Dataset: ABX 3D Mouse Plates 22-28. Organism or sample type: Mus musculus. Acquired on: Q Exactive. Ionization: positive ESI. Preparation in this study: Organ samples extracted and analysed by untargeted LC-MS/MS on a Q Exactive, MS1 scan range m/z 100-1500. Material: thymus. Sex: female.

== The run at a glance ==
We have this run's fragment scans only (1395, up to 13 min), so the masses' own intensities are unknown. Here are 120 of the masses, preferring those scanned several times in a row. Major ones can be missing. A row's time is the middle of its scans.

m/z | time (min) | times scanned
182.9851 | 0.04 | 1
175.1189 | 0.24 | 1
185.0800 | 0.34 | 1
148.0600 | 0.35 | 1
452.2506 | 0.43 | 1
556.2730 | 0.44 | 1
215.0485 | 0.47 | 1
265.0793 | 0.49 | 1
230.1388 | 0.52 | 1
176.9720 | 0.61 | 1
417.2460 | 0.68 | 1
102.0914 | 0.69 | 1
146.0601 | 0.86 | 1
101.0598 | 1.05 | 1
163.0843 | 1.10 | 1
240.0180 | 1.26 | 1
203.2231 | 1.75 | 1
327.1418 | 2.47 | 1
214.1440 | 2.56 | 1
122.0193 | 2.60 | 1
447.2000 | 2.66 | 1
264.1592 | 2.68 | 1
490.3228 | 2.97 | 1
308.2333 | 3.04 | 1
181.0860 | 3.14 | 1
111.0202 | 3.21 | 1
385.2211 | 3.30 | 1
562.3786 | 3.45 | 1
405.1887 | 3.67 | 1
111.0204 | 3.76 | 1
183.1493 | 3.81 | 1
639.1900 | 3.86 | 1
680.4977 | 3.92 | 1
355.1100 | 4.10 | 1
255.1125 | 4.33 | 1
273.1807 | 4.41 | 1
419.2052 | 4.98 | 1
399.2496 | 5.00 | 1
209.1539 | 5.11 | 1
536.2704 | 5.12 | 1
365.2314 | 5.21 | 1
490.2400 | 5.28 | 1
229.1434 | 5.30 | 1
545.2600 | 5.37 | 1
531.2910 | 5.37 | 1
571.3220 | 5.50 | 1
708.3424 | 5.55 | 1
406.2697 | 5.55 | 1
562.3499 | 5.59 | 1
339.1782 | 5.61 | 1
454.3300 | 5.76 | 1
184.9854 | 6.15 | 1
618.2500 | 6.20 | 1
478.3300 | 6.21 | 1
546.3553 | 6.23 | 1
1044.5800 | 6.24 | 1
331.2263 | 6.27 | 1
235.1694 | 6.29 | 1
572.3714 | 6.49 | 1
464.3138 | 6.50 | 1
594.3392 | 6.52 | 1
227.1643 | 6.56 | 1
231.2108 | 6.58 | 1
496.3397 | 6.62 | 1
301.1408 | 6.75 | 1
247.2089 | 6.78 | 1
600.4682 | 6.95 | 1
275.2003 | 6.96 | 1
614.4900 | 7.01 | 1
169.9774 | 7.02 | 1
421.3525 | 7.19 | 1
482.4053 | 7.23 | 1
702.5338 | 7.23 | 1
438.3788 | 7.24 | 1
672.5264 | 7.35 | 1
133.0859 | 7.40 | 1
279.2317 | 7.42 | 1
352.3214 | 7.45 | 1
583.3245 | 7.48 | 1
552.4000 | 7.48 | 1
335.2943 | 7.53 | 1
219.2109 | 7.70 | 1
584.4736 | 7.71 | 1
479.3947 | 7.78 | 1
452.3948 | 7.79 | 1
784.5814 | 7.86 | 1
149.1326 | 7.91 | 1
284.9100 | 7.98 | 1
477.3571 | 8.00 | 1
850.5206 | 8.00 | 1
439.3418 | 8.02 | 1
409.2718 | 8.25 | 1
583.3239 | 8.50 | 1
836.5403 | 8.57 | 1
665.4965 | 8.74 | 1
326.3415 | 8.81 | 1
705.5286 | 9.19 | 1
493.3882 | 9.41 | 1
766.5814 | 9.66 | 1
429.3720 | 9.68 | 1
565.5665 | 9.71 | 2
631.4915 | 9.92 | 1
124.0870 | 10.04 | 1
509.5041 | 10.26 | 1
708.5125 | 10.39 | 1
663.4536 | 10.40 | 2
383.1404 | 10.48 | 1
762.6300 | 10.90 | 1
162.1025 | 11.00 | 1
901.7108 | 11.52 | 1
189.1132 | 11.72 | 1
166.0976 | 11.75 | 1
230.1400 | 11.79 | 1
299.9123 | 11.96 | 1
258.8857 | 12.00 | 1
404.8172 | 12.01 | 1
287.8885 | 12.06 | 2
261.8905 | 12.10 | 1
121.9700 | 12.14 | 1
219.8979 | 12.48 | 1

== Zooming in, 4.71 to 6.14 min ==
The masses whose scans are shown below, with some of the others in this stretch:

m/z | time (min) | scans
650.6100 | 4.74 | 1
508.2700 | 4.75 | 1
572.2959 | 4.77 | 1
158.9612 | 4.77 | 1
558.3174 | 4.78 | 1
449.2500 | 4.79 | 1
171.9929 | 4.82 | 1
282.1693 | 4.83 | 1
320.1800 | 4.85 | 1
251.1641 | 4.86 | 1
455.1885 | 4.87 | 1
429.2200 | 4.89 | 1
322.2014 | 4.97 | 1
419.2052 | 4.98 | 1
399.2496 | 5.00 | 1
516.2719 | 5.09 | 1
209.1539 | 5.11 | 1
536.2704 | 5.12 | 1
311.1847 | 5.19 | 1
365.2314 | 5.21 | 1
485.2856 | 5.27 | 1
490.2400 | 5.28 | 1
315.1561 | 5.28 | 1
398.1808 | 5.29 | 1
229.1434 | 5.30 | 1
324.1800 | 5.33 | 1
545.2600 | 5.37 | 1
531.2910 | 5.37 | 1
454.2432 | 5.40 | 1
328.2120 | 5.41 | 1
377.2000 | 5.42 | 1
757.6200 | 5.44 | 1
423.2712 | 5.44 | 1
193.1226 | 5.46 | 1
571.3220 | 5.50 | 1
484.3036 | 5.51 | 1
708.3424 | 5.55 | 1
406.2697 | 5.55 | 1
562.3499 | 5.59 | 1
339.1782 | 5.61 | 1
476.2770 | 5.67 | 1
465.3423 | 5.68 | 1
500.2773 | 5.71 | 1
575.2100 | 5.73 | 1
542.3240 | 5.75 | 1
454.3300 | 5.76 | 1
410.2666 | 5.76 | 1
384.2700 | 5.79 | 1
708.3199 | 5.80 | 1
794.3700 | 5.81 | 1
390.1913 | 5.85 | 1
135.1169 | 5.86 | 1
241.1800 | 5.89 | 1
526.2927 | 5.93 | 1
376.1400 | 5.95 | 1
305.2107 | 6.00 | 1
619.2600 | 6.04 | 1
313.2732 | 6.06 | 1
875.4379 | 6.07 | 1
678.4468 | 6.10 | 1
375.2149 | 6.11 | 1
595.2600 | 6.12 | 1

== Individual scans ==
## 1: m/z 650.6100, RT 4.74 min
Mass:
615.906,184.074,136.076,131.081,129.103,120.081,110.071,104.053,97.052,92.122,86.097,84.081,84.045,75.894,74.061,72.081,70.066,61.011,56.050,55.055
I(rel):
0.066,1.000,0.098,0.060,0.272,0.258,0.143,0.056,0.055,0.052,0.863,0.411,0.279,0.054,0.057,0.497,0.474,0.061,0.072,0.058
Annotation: Fragments with one fitting formula: 86.097 C5H12N+, 84.081 C5H10N+, 84.045 C4H6NO+, 72.081 C4H10N+, 70.066 C4H8N+. Possible markers: 84.081 (lysine or pipecolate immonium), 84.045 (glutamate or glutamine fragment), 70.066 (proline immonium). No confident formula. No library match.

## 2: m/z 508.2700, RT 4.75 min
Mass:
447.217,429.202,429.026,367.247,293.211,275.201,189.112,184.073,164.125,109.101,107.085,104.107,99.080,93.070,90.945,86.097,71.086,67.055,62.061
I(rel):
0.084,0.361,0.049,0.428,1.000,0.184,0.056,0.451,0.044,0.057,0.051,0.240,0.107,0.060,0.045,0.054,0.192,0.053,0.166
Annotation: Tentative formulas, best first: C30H38NO6+ 0.79. Under C30H38NO6+: fragments: 293.211 C18H29O3+, 104.107 C5H14NO+, 71.086 C5H11+. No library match.

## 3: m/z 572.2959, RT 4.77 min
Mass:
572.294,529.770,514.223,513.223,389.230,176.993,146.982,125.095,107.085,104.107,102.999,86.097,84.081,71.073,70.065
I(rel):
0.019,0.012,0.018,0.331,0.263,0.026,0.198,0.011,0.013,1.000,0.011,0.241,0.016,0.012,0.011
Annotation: Mass differences fit C3H9N to 513.223. Assigned product ions: 513.223 C23H39NaO9P+, 104.107 C5H14NO+. Tentative composition C26H48NNaO9P+. Confidence 0.56.

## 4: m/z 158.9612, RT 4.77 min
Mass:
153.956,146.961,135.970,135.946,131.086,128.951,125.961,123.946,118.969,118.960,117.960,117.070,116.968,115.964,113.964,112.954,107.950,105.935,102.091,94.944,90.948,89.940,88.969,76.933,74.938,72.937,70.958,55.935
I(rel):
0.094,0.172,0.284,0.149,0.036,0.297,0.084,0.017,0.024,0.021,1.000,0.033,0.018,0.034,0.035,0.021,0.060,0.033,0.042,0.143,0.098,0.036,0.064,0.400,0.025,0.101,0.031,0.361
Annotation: Reads as inorganic or metal-containing ion. Confidence 0.80.

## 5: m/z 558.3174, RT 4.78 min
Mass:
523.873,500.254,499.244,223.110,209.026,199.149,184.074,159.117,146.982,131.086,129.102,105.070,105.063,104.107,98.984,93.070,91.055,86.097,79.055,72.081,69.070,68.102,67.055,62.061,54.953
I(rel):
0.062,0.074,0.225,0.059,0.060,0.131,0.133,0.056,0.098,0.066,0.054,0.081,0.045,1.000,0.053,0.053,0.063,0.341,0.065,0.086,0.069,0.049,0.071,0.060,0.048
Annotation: Mass differences fit C3H9N to 499.244. C26H50NNaO8P+; most likely C26H50NO8P as [M+Na]+. No structure assigned. Confidence 0.90. Likely class: Glycerophospholipids. A better scan would help confirm this.

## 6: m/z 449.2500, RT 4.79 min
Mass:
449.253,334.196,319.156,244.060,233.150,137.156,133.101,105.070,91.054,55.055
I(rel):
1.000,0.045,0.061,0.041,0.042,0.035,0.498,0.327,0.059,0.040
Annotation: Tentative composition C23H38NaO7+. A better scan would help confirm this. Confidence 0.63.

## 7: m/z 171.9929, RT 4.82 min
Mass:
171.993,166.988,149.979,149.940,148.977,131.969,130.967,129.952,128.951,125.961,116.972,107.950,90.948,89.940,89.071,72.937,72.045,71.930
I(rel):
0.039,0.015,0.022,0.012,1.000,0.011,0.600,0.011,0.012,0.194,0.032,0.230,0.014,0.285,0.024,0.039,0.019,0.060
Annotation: Reads as inorganic or metal-containing ion. Confidence 0.80.

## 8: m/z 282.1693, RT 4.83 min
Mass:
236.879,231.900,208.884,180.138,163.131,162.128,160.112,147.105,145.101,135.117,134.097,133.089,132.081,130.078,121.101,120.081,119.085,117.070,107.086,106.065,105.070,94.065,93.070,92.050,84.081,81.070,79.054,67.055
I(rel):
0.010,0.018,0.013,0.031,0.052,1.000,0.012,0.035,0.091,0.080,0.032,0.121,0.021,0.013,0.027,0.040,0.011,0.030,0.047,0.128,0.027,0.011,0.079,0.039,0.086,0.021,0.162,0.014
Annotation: C15H24NO4+; most likely C15H23NO4 as [M+H]+. No structure assigned. Confidence 0.86. Likely class: Carboxylic acids and derivatives.

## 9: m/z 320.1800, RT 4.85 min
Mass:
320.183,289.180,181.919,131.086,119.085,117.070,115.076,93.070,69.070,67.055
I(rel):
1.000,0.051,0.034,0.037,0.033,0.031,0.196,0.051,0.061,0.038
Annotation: Fragments with one fitting formula: 131.086 C10H11+, 115.076 C6H11O2+, 93.070 C7H9+, 69.070 C5H9+, 67.055 C5H7+. Tentative formulas, best first: C15H31NO2PS+ 0.08. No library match.

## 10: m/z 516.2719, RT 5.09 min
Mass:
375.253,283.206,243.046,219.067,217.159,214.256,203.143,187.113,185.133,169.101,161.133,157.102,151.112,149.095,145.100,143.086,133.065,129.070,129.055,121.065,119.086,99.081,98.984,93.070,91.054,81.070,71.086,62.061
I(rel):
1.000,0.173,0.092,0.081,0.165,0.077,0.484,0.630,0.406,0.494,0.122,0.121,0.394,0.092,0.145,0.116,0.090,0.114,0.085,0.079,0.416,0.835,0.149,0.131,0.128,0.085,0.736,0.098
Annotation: Fragment formulas: 375.253 C23H35O4+, 99.081 C6H11O+, 71.086 C5H11+. The ion is C25H43NO8P+. Confidence 0.92. Likely class: Glycerophospholipids.

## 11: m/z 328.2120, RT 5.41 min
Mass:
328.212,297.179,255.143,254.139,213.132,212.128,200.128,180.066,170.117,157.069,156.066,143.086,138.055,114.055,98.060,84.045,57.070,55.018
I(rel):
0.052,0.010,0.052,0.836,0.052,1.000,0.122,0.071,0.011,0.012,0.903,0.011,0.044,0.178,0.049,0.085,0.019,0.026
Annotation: Assigned product ions: 254.139 C13H20NO4+, 212.128 C11H18NO3+, 200.128 C10H18NO3+, 156.066 C7H10NO3+, 114.055 C5H8NO2+, 84.045 C4H6NO+. Tentative composition C17H30NO5+. Confidence 0.60.

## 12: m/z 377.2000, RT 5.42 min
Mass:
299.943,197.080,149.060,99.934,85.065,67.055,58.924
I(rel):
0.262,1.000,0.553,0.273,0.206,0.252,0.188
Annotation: Fragments with one fitting formula: 85.065 C5H9O+, 67.055 C5H7+. No confident formula. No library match.

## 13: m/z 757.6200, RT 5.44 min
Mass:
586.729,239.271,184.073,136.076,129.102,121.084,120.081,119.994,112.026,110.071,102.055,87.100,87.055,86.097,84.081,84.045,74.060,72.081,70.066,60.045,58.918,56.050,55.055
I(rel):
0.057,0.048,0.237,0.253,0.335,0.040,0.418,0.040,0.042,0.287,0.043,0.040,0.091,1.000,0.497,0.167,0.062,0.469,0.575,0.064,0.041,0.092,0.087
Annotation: Fragments with one fitting formula: 120.081 C8H10N+, 86.097 C5H12N+, 84.081 C5H10N+, 72.081 C4H10N+, 70.066 C4H8N+. Possible markers: 120.081 (phenylalanine immonium), 84.081 (lysine or pipecolate immonium), 70.066 (proline immonium). No confident formula. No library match.

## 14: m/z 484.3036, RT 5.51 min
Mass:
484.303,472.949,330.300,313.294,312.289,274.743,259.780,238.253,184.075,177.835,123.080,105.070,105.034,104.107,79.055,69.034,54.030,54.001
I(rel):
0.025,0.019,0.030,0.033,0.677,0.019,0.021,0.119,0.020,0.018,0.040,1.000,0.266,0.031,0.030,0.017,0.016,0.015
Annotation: Tentative formulas, best first: C22H47NO8P+ 0.63. Top candidate: [M+H]+ of C22H46NO8P. Under C22H47NO8P+: peaks explained: 312.289 C19H38NO2+, 105.070 C8H9+. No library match.

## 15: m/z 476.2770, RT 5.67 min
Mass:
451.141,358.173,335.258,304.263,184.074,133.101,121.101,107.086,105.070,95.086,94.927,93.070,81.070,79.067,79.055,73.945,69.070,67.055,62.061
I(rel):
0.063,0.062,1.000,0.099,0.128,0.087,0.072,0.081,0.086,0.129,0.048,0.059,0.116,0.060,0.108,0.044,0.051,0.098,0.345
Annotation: Assigned product ions: 335.258 C21H35O3+, 95.086 C7H11+, 62.061 C2H8NO+. The ion is C23H43NO7P+. Confidence 1.00. Likely class: Glycerophospholipids.

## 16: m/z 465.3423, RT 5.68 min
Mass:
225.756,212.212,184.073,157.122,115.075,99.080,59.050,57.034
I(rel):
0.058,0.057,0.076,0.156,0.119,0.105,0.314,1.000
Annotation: Peaks explained: 59.050 C3H7O+, 57.034 C3H5O+. The ion is C24H49O8+. Confidence 0.99. Likely class: Organooxygen compounds.

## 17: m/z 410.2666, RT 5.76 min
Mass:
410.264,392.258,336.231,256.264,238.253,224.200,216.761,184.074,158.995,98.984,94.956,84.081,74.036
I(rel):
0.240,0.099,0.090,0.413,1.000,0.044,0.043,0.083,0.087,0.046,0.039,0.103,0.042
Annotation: Peaks explained: 336.231 C16H35NO4P+, 256.264 C16H34NO+, 238.253 C16H32N+, 184.074 C5H15NO4P+, 98.984 H4O4P+, 84.081 C5H10N+. [M+H]+ of LPE O-14:1, C19H40NO6P. Confidence 0.90.

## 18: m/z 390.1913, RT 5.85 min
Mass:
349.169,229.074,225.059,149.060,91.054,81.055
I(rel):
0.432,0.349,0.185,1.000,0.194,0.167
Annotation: Assigned ions: 149.060 C9H9O2+, 91.054 C7H7+. Tentative composition C21H28NO6+. Confidence 0.77.

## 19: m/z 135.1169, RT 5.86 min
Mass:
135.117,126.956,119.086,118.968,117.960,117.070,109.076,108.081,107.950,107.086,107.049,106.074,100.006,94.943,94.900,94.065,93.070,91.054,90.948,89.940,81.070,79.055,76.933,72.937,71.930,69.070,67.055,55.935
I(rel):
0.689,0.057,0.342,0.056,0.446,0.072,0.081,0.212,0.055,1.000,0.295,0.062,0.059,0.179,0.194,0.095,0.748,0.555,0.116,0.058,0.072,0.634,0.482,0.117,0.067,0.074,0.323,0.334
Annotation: Fragment formulas: 119.086 C9H11+, 107.086 C8H11+, 93.070 C7H9+, 91.054 C7H7+, 79.055 C6H7+, 67.055 C5H7+. The ion is C10H15+. Confidence 1.00.

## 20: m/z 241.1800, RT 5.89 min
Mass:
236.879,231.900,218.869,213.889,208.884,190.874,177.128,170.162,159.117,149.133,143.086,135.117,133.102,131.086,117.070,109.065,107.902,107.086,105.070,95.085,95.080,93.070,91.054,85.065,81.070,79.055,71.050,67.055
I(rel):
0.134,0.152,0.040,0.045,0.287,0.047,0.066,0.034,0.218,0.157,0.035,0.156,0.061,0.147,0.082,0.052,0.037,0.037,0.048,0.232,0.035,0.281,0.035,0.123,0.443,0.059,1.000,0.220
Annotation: Fragments: 95.085 C7H11+, 93.070 C7H9+, 81.070 C6H9+, 71.050 C4H7O+. The ion is C14H25O3+. Confidence 0.99.

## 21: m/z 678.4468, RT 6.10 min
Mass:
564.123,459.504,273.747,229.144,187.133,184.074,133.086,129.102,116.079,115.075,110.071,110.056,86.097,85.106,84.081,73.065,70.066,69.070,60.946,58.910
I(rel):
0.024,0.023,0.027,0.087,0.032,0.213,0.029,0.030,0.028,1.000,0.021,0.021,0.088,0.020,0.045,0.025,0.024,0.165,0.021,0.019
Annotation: Fragments with one fitting formula: 115.075 C6H11O2+, 86.097 C5H12N+, 69.070 C5H9+. Tentative formulas, best first: C40H60N3O6+ 0.08. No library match.

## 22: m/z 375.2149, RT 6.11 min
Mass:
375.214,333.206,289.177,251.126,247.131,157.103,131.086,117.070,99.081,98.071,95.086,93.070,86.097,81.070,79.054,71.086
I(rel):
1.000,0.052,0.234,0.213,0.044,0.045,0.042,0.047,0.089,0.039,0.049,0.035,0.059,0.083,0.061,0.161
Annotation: Mass differences fit C2H2O to 333.206. Fragments with one fitting formula: 99.081 C6H11O+, 86.097 C5H12N+, 81.070 C6H9+, 79.054 C6H7+, 71.086 C5H11+. Possible markers: 86.097 (leucine or isoleucine immonium). No confident formula. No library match.

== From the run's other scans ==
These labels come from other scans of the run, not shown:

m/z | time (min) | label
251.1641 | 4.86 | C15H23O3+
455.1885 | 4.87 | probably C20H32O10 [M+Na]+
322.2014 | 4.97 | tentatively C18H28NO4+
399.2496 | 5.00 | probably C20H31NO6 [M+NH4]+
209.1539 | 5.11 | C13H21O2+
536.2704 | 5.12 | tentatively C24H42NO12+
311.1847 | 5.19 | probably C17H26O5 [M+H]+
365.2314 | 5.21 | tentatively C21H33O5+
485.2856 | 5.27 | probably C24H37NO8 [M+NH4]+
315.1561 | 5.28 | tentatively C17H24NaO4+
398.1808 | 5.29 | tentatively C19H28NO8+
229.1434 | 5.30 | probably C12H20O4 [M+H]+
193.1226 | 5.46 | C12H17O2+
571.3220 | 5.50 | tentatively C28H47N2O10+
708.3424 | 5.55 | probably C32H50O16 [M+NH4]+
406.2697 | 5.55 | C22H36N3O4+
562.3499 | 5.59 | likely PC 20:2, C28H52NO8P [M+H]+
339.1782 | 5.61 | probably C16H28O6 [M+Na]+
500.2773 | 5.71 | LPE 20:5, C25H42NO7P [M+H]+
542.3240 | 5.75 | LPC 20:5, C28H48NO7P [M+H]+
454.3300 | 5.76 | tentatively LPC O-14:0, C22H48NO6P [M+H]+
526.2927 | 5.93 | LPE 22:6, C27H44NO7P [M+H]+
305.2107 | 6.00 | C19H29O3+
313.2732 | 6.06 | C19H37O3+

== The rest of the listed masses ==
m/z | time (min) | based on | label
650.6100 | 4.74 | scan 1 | not assigned
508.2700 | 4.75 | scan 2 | not assigned
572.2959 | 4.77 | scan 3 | tentatively C26H48NNaO9P+
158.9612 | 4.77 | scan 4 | probably an inorganic or metal-containing ion
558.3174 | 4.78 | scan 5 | probably C26H50NO8P [M+Na]+
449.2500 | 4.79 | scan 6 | tentatively C23H38NaO7+
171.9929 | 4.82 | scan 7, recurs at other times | probably an inorganic or metal-containing ion (perhaps background, or a peak's tail)
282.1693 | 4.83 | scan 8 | probably C15H23NO4 [M+H]+
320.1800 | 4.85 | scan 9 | not assigned
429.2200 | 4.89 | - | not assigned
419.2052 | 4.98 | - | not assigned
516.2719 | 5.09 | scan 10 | C25H43NO8P+
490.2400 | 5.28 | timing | probably [M+Na]+ of the molecule that gives 485.2856 (C24H37NO8)
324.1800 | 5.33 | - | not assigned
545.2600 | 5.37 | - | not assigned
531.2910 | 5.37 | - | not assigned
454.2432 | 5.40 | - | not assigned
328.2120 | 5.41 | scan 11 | tentatively C17H30NO5+
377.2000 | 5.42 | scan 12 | not assigned
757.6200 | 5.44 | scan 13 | not assigned
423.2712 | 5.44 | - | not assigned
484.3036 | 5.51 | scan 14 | not assigned
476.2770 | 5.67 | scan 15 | C23H43NO7P+
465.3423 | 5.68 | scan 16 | C24H49O8+
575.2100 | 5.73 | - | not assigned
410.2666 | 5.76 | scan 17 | LPE O-14:1, C19H40NO6P [M+H]+
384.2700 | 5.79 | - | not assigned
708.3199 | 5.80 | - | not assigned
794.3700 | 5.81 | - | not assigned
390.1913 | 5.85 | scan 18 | tentatively C21H28NO6+
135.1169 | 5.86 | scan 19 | C10H15+
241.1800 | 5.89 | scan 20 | C14H25O3+
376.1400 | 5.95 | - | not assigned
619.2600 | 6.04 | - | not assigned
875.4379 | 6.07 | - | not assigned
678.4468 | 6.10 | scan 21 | not assigned
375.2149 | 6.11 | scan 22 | not assigned
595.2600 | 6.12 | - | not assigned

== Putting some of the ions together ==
- At 5.27 min, 2 masses probably come from one molecule, C24H37NO8: 485.2856 [M+NH4]+ and 490.2400 [M+Na]+.